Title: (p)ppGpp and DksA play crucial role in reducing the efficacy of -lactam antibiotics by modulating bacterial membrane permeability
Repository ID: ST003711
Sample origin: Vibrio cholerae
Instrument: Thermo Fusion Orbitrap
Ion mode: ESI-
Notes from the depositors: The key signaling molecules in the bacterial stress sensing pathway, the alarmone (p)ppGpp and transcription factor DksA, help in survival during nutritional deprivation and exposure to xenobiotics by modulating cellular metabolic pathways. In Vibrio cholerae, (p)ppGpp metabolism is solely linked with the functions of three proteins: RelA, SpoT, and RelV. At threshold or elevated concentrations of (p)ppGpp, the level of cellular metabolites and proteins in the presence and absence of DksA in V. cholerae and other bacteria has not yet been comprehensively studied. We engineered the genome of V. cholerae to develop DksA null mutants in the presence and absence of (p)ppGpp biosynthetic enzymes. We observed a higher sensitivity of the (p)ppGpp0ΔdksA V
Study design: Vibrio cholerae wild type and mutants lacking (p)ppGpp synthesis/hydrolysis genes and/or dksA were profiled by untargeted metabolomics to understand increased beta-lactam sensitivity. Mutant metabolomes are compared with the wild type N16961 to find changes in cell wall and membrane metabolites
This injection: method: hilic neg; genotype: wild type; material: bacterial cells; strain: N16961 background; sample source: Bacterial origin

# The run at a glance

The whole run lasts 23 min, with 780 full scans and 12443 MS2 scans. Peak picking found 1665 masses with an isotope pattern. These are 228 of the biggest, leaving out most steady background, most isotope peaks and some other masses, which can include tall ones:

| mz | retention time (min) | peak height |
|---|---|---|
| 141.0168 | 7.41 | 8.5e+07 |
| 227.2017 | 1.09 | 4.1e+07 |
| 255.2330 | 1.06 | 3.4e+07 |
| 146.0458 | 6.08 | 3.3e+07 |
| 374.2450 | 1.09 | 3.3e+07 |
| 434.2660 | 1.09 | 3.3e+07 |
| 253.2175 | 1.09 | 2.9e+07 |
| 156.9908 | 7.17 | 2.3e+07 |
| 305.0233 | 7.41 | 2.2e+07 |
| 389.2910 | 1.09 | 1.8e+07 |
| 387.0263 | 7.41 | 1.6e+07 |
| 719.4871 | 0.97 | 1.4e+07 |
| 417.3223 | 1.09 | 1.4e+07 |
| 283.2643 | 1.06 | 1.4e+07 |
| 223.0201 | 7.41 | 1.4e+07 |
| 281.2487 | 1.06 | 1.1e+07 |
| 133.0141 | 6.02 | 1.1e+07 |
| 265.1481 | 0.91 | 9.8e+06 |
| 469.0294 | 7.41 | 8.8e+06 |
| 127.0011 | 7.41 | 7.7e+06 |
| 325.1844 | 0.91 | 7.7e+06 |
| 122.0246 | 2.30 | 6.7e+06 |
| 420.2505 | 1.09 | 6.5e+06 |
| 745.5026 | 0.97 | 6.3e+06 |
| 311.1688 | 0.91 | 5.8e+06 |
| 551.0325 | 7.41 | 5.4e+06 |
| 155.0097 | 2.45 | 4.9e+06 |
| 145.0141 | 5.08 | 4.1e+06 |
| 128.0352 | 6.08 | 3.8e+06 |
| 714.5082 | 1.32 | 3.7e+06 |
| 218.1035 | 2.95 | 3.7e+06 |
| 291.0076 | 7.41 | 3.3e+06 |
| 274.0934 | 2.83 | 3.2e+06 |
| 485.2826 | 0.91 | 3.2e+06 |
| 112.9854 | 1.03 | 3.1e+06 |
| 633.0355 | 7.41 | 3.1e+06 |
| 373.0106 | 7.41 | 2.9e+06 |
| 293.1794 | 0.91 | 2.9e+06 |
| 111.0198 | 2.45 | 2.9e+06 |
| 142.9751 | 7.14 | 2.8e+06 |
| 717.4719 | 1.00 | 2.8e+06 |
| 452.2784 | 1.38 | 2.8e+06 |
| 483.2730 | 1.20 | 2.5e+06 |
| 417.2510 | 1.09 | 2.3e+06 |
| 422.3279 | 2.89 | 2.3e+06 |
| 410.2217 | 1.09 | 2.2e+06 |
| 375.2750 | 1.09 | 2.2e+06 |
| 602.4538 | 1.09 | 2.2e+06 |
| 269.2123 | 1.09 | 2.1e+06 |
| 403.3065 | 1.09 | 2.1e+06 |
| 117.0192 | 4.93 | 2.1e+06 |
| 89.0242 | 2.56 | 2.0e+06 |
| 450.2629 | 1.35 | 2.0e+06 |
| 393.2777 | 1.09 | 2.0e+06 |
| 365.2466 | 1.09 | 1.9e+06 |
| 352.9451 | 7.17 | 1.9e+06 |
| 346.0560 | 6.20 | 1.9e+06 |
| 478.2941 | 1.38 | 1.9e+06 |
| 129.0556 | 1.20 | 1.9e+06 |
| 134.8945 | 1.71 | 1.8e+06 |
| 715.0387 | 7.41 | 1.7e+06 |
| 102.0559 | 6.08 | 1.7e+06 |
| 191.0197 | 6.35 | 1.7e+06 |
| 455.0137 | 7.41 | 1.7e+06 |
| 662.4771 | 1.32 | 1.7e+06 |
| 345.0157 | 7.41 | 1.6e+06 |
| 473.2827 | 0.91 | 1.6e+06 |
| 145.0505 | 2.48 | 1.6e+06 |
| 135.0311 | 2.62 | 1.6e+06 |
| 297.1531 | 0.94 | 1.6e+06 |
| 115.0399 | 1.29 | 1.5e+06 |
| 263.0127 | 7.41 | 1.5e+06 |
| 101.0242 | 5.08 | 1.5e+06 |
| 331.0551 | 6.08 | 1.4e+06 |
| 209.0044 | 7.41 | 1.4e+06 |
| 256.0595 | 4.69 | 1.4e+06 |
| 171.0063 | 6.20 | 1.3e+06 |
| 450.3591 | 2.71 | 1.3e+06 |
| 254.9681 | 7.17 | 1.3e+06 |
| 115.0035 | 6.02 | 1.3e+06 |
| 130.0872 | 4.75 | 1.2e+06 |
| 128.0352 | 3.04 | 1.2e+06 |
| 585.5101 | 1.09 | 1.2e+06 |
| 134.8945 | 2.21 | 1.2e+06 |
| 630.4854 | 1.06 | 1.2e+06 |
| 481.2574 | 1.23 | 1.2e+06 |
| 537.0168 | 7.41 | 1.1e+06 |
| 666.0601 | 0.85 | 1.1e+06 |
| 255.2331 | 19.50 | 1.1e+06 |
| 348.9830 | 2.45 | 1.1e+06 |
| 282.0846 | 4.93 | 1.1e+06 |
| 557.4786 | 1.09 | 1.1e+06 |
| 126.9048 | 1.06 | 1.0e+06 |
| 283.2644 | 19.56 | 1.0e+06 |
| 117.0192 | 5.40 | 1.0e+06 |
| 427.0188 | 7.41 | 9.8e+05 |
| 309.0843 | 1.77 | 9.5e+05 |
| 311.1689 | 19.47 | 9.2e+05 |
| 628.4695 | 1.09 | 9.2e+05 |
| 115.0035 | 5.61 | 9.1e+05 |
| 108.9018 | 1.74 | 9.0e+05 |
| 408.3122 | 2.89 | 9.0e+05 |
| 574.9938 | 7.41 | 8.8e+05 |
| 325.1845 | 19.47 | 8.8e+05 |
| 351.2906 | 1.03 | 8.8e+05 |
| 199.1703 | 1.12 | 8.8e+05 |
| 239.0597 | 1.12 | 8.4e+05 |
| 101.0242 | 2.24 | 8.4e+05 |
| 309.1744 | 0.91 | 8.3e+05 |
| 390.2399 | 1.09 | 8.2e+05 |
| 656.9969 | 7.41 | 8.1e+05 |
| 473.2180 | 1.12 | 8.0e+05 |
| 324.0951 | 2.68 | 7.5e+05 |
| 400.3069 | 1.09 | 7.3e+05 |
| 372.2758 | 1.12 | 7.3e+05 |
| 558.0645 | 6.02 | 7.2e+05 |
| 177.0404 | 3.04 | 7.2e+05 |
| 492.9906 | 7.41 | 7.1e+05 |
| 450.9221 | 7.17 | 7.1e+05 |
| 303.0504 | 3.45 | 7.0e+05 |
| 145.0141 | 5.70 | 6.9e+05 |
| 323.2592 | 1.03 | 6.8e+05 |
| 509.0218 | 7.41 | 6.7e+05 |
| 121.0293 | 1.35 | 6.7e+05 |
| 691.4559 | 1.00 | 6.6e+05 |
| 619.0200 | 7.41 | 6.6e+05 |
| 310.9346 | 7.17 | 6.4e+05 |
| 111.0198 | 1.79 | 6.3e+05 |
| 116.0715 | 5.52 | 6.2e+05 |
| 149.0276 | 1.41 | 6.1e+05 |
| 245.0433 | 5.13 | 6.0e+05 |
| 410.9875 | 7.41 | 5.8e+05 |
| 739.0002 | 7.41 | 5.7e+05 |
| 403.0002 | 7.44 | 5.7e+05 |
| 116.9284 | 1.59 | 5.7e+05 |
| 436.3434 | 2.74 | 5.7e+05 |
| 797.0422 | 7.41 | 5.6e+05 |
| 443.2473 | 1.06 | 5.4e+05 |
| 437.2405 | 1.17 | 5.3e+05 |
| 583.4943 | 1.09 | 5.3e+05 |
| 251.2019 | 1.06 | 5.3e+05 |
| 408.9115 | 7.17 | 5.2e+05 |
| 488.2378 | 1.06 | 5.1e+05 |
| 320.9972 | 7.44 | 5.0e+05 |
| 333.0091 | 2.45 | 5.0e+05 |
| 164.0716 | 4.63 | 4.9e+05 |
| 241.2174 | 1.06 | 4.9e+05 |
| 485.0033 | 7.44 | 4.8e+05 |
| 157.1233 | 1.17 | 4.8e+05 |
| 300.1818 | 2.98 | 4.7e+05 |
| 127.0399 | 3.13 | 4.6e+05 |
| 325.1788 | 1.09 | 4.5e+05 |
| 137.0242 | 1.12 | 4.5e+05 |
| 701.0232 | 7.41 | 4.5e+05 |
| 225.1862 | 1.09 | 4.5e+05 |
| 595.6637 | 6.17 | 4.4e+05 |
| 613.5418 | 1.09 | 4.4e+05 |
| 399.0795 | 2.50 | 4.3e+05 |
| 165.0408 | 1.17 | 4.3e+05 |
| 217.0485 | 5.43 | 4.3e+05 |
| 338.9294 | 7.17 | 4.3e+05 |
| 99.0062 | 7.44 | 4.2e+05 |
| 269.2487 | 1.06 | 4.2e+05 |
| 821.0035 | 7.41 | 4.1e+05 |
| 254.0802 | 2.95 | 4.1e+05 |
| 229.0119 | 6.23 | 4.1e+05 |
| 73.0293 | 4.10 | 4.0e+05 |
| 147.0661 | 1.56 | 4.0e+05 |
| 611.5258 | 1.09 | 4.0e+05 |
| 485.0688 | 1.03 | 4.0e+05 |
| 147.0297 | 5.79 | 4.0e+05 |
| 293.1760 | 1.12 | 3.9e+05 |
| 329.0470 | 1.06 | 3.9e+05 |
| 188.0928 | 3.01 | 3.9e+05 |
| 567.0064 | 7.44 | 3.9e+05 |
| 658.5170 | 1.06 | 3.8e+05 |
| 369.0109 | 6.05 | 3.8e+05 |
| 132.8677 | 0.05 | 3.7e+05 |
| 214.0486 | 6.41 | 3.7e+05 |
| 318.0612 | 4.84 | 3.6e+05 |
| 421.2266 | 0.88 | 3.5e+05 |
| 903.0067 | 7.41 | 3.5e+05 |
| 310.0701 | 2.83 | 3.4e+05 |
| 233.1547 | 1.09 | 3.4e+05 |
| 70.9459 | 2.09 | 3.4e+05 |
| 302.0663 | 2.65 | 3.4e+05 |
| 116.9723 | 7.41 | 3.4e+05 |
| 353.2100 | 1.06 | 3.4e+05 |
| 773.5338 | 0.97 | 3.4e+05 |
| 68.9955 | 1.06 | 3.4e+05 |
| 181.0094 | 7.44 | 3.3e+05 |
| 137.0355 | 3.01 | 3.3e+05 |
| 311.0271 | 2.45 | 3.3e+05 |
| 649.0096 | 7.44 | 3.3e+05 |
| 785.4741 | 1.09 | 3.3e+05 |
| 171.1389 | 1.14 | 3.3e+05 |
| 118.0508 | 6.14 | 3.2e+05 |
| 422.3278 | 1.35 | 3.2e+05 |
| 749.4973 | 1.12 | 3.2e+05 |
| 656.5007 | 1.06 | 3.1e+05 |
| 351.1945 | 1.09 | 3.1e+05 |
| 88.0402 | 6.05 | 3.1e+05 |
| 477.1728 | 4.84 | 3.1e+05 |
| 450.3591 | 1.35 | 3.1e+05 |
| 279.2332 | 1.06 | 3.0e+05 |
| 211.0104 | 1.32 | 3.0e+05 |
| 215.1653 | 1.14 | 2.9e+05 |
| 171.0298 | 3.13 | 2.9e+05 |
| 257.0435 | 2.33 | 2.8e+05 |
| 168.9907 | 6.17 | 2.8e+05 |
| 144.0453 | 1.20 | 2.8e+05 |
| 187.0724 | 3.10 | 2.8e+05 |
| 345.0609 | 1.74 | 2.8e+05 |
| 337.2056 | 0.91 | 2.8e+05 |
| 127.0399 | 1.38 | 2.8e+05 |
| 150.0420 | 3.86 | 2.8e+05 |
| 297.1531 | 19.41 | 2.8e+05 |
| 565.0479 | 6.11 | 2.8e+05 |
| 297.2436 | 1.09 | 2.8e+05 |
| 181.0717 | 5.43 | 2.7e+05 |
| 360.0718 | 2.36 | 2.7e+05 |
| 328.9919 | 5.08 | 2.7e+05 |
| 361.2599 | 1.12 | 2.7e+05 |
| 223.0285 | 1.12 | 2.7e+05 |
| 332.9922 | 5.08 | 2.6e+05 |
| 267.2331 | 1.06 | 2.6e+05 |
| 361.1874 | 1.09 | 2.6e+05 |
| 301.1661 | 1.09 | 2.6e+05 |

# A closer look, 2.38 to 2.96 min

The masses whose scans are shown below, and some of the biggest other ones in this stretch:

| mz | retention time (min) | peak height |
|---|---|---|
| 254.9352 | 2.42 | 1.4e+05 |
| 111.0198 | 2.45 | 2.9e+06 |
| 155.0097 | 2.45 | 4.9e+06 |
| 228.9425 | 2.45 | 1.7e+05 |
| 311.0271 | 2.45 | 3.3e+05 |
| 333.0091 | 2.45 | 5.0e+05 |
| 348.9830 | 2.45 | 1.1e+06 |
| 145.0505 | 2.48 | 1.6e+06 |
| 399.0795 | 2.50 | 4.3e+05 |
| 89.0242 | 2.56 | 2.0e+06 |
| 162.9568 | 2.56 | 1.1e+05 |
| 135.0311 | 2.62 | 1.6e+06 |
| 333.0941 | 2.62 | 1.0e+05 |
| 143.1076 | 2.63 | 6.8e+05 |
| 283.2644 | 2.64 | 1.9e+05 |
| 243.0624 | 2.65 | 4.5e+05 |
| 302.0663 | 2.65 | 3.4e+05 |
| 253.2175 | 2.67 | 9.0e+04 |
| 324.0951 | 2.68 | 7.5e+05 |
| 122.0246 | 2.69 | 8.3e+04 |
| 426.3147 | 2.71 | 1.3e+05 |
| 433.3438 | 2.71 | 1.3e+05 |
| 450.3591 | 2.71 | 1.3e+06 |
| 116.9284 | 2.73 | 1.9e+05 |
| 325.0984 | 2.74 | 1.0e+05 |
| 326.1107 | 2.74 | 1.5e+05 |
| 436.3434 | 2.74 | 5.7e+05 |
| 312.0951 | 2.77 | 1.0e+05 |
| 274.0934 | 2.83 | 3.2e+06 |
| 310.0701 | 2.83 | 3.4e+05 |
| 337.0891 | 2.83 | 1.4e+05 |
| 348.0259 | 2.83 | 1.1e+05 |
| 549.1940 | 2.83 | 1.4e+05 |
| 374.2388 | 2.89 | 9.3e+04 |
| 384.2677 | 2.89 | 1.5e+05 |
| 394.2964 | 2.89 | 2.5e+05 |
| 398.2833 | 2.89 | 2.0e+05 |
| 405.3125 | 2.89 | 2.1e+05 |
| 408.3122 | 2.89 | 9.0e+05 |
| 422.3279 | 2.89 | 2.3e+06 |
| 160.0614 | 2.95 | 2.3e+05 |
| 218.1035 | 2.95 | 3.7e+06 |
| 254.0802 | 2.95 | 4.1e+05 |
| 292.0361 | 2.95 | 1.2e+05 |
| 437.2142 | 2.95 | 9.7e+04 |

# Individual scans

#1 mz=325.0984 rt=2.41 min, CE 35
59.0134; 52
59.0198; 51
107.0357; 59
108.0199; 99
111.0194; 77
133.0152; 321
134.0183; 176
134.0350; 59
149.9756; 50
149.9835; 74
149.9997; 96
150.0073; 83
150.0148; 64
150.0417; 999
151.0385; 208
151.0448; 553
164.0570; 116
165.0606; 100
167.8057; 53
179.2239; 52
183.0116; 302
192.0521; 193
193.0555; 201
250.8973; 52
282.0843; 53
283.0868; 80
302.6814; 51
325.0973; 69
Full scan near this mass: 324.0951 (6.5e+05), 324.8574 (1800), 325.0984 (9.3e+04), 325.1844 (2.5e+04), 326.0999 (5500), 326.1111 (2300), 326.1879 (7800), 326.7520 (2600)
Likely formula C12H15N5O6 ([M-H]-, ion C12H14N5O6-). Confidence 0.93. Likely class: Purine nucleosides. The selected precursor is its M+1 isotope peak.

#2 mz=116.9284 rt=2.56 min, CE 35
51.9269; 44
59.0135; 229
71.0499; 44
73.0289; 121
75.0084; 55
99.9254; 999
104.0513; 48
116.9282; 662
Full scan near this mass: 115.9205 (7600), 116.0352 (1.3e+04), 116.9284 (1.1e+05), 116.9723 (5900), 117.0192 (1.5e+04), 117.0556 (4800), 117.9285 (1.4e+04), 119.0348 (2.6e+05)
Unknown.

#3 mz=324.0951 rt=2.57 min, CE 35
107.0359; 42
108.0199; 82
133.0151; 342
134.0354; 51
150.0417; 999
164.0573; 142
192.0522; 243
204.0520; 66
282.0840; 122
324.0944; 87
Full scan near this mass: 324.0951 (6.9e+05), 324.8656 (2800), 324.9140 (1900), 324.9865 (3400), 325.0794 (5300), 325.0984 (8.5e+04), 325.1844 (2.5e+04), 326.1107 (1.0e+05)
The ion is C12H14N5O6-. Confidence 1.00. Likely class: Purine nucleosides.
Peak assignments: m/z 107.0359 C4H3N4-; m/z 108.0199 C4H2N3O-; m/z 134.0354 C6H4N3O-; m/z 150.0417 C5H4N5O-; m/z 164.0573 C6H6N5O-; m/z 192.0522 C7H6N5O2-; m/z 204.0520 C8H6N5O2-; m/z 282.0840 C10H12N5O5- (loss of C2H2O); m/z 324.0944 precursor

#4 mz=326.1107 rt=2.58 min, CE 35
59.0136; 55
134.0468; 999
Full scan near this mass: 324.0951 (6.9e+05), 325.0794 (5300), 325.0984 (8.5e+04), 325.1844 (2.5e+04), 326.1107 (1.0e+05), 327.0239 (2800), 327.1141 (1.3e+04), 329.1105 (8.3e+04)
Likely Adenosine, Nc1ncnc2c1ncn2C1OC(CO)C(O)C1O (C10H13N5O4, [M+CH3COO]-). Confidence 0.72. Likely class: Purine nucleosides.
Peak assignments: m/z 59.0136 C2H3O2-; m/z 134.0468 C5H4N5- deprotonated adenine
Possible structures for C10H13N5O4 [M+CH3COO]- (probability): Adenosine, Nc1ncnc2c1ncn2C1OC(CO)C(O)C1O 0.72; not listed 0.28

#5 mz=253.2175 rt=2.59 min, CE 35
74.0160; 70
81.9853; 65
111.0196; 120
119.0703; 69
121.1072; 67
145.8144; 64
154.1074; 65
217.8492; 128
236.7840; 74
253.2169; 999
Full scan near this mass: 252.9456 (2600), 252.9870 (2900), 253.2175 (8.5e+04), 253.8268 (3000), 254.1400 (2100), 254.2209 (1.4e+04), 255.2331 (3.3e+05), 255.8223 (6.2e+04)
Ion formula probably C16H29O2-. A better scan would help confirm this.

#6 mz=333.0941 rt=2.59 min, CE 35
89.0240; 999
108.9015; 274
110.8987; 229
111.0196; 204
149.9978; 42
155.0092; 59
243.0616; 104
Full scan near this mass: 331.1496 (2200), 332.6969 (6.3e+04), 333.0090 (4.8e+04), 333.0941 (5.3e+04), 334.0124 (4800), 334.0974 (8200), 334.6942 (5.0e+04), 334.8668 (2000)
Tentative formulas, best first: C12H17N2O9- 0.59. If right, neutral C12H18N2O9, [M-H]-. If C12H17N2O9-: fragment formulas: 243.0616 C9H11N2O6-, 155.0092 C5H3N2O4-, 111.0196 C4H3N2O2-, 89.0240 C3H5O3-. The spectrum may be mixed.

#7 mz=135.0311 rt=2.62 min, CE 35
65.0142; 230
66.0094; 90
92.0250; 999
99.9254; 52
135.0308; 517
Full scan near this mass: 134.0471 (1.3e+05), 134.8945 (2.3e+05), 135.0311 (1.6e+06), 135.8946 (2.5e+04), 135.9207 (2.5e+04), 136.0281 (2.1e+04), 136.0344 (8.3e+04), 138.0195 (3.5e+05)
The ion is C5H3N4O-. Confidence 1.00. Likely class: Imidazopyrimidines.
Peak assignments: m/z 65.0142 C3HN2- (loss of C2H2N2O); m/z 92.0250 C4H2N3- (loss of HNCO); m/z 135.0308 precursor

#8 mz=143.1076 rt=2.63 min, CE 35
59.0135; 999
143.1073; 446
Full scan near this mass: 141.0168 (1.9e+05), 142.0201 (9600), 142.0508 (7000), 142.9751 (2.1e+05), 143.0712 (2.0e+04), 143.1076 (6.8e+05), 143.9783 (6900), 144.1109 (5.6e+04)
Likely formula C8H16O2 ([M-H]-, ion C8H15O2-). Confidence 0.74.
Peak assignments: m/z 59.0135 C2H3O2- (loss of C6H12); m/z 143.1073 precursor
Possible structures for C8H16O2 [M-H]- (probability): Hexyl acetate, CCCCCCOC(C)=O 0.25; not listed 0.75

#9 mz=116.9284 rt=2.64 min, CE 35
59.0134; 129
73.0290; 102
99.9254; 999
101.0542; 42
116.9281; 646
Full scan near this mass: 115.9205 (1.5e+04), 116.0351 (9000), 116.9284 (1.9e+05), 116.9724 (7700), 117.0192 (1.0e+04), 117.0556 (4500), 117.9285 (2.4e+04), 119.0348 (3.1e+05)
No annotation.

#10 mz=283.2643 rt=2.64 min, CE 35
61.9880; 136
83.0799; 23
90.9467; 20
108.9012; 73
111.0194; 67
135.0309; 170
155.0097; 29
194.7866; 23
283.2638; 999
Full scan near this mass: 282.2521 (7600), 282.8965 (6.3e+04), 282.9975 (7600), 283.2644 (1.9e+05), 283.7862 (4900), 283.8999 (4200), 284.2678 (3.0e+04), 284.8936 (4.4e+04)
The ion is C18H35O2-.

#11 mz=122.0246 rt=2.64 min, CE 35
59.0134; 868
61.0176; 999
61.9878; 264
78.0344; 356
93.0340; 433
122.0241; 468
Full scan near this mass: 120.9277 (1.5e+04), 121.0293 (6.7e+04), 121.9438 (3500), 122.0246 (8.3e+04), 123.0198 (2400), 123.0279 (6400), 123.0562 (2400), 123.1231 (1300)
Ion formula probably C6H4NO2-. A better scan would help confirm this.

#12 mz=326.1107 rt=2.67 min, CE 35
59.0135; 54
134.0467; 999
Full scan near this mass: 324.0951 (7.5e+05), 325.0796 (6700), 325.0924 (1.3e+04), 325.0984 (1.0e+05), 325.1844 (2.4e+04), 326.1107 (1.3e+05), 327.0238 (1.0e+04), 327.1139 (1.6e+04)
Likely Adenosine, Nc1ncnc2c1ncn2C1OC(CO)C(O)C1O (C10H13N5O4, [M+CH3COO]-). Confidence 0.72. Likely class: Purine nucleosides.
Peak assignments: m/z 59.0135 C2H3O2-; m/z 134.0467 C5H4N5- deprotonated adenine
Possible structures for C10H13N5O4 [M+CH3COO]- (probability): Adenosine, Nc1ncnc2c1ncn2C1OC(CO)C(O)C1O 0.72; not listed 0.28

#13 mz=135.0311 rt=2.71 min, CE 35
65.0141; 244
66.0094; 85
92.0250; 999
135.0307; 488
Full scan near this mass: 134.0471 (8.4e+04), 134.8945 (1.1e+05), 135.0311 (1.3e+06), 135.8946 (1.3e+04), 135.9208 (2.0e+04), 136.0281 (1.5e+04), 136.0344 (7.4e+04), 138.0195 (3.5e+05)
The ion is C5H3N4O-. Confidence 1.00. Likely class: Imidazopyrimidines.
Peak assignments: m/z 65.0141 C3HN2- (loss of C2H2N2O); m/z 92.0250 C4H2N3- (loss of HNCO); m/z 135.0307 precursor

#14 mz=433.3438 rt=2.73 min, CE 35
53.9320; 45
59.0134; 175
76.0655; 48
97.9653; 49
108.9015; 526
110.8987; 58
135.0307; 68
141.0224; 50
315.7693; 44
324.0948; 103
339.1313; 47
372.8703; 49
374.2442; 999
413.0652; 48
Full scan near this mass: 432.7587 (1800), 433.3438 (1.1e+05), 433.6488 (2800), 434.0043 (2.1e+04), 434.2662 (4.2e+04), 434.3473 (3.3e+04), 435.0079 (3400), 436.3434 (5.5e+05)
Not annotated.

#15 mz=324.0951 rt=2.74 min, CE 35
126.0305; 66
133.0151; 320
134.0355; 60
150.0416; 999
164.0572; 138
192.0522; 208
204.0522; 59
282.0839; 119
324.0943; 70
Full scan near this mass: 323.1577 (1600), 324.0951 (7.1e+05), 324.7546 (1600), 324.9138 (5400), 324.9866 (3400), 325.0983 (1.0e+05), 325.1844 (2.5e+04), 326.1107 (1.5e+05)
The ion is C12H14N5O6-. Confidence 1.00. Likely class: Purine nucleosides.
Peak assignments: m/z 126.0305 C4H4N3O2-; m/z 134.0355 C6H4N3O-; m/z 150.0416 C5H4N5O-; m/z 164.0572 C6H6N5O-; m/z 192.0522 C7H6N5O2-; m/z 204.0522 C8H6N5O2-; m/z 282.0839 C10H12N5O5- (loss of C2H2O); m/z 324.0943 precursor

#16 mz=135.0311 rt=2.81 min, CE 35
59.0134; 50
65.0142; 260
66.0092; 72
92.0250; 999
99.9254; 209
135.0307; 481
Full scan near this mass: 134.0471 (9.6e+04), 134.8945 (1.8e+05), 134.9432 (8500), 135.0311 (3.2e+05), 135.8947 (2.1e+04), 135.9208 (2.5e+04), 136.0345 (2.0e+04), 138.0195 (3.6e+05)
The ion is C5H3N4O-. Confidence 1.00. Likely class: Imidazopyrimidines.
Peak assignments: m/z 65.0142 C3HN2- (loss of C2H2N2O); m/z 92.0250 C4H2N3- (loss of HNCO); m/z 135.0307 precursor

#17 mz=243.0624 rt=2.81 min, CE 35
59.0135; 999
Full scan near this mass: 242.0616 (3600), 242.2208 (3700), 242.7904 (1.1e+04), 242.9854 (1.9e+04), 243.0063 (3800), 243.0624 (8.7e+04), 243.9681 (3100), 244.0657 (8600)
Likely formula C9H12N2O6 ([M-H]-, ion C9H11N2O6-). Confidence 0.98.
Peak assignments: m/z 59.0135 C2H3O2-
Possible structures for C9H12N2O6 [M-H]- (probability): Pseudouridine, O=c1[nH]cc(C2OC(CO)C(O)C2O)c(=O)[nH]1 0.35; O=c1cc(C2OC(CO)C(O)C2O)[nH]c(=O)[nH]1 0.04; not listed 0.61

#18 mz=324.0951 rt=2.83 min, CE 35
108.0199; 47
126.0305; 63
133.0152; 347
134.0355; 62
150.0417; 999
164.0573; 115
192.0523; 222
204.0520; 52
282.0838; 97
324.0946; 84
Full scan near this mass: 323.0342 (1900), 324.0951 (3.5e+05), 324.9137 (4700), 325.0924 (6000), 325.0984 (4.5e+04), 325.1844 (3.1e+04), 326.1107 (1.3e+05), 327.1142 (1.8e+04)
The ion is C12H14N5O6-. Confidence 1.00. Likely class: Purine nucleosides.
Peak assignments: m/z 108.0199 C4H2N3O-; m/z 126.0305 C4H4N3O2-; m/z 134.0355 C6H4N3O-; m/z 150.0417 C5H4N5O-; m/z 164.0573 C6H6N5O-; m/z 192.0523 C7H6N5O2-; m/z 204.0520 C8H6N5O2-; m/z 282.0838 C10H12N5O5- (loss of C2H2O); m/z 324.0946 precursor

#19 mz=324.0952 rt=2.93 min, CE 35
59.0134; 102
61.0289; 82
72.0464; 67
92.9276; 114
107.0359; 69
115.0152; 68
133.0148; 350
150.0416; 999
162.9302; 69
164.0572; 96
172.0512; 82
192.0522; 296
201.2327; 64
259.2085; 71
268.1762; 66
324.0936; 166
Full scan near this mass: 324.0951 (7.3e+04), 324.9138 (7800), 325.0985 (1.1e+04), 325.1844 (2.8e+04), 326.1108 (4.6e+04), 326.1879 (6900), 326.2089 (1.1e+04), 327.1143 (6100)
Likely formula C12H15N5O6 ([M-H]-, ion C12H14N5O6-). Confidence 0.96. Likely class: Purine nucleosides.
Peak assignments: m/z 59.0134 C2H3O2-; m/z 61.0289 C2H5O2-; m/z 107.0359 C4H3N4-; m/z 115.0152 C3H3N2O3-; m/z 150.0416 C5H4N5O-; m/z 164.0572 C6H6N5O-; m/z 172.0512 C9H6N3O-; m/z 192.0522 C7H6N5O2-; m/z 324.0936 precursor
Possible structures for C12H15N5O6 [M-H]- (probability): CC(=O)Nc1nc2c(ncn2C2OC(CO)C(O)C2O)c(=O)[nH]1 0.26; not listed 0.74

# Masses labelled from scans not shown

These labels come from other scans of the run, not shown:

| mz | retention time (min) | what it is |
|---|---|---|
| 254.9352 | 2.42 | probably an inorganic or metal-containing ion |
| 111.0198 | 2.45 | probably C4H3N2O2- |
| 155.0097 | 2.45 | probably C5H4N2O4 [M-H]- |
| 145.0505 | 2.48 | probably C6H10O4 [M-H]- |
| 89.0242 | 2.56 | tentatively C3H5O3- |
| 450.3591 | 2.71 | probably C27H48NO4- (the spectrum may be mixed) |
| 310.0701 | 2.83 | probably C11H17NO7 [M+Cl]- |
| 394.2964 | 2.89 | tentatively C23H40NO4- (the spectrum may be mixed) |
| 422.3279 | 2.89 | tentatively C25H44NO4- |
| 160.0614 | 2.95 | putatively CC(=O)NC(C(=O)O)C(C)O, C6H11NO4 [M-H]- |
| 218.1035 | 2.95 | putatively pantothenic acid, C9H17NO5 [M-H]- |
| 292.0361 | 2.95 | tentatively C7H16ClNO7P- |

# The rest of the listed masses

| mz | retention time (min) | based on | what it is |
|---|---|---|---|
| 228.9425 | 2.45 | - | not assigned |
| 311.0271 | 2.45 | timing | probably [2M-H]- of the molecule that gives 155.0097 (C5H4N2O4) |
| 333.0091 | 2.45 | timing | probably [2M+Na-2H]- of the molecule that gives 155.0097 (C5H4N2O4) |
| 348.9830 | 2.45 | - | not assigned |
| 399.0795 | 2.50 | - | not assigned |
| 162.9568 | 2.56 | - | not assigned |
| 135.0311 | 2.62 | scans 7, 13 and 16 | C5H3N4O- |
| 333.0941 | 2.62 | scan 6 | not assigned |
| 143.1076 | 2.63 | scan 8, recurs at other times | probably C8H16O2 [M-H]- (perhaps background, or a peak's tail) |
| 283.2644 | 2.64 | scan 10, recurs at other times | probably C18H35O2- (perhaps background, or a peak's tail) |
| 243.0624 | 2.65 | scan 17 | probably C9H12N2O6 [M-H]- |
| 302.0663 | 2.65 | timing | probably [M+Cl]- of the molecule that gives 326.1107 (likely Adenosine) |
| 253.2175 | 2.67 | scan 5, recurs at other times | tentatively C16H29O2- (perhaps background, or a peak's tail) |
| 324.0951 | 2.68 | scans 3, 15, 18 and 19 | probably C12H15N5O6 [M-H]- |
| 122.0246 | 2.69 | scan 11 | tentatively C6H4NO2- |
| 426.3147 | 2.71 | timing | probably [M+Cl]- of the molecule that gives 450.3591 (C25H45NO2) |
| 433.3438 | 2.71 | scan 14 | not assigned |
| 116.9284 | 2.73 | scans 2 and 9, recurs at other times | not assigned (perhaps background, or a peak's tail) |
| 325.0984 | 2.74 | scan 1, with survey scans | probably an isotope peak of 324.0951 |
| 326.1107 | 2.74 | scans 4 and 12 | likely Adenosine, C10H13N5O4 [M+CH3COO]- |
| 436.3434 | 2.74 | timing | probably [M+HCOO]- of the molecule that gives 450.3591 (C25H45NO2) |
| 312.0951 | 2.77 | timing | probably [M+HCOO]- of the molecule that gives 326.1107 (likely Adenosine) |
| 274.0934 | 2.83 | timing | probably [M-H]- of the molecule that gives 310.0701 (C11H17NO7) |
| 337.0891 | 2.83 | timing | probably [M+NO3]- of the molecule that gives 310.0701 (C11H17NO7) |
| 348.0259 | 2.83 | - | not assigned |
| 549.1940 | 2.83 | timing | probably [2M-H]- of the molecule that gives 310.0701 (C11H17NO7) |
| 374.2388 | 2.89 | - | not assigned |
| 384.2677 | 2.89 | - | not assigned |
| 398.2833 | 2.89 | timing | probably [M+Cl]- of the molecule that gives 422.3279 (tentatively C23H41NO2) |
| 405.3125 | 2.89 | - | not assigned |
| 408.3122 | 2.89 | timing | probably [M+HCOO]- of the molecule that gives 422.3279 (tentatively C23H41NO2) |
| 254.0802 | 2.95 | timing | probably [M+Cl]- of the molecule that gives 218.1035 (putatively pantothenic acid) |
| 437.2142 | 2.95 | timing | probably [2M-H]- of the molecule that gives 218.1035 (putatively pantothenic acid) |

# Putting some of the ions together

- At 2.45 min, 3 masses probably come from one molecule, C5H4N2O4: 155.0097 [M-H]-, 311.0271 [2M-H]- and 333.0091 [2M+Na-2H]-.
- At 2.71 min, 3 masses probably come from one molecule, C25H45NO2: 450.3591 [M+CH3COO]-, 436.3434 [M+HCOO]- and 426.3147 [M+Cl]-.
- At 2.74 min, 3 masses probably come from one molecule, likely Adenosine (C10H13N5O4): 326.1107 [M+CH3COO]-, 312.0951 [M+HCOO]- and 302.0663 [M+Cl]-.
- At 2.83 min, 4 masses probably come from one molecule, C11H17NO7: 310.0701 [M+Cl]-, 274.0934 [M-H]-, 337.0891 [M+NO3]- and 549.1940 [2M-H]-.
- At 2.89 min, 3 masses probably come from one molecule, C23H41NO2: 422.3279 [M+CH3COO]-, 408.3122 [M+HCOO]- and 398.2833 [M+Cl]-.
- At 2.95 min, 3 masses probably come from one molecule, putatively pantothenic acid (C9H17NO5): 218.1035 [M-H]-, 254.0802 [M+Cl]- and 437.2142 [2M-H]-.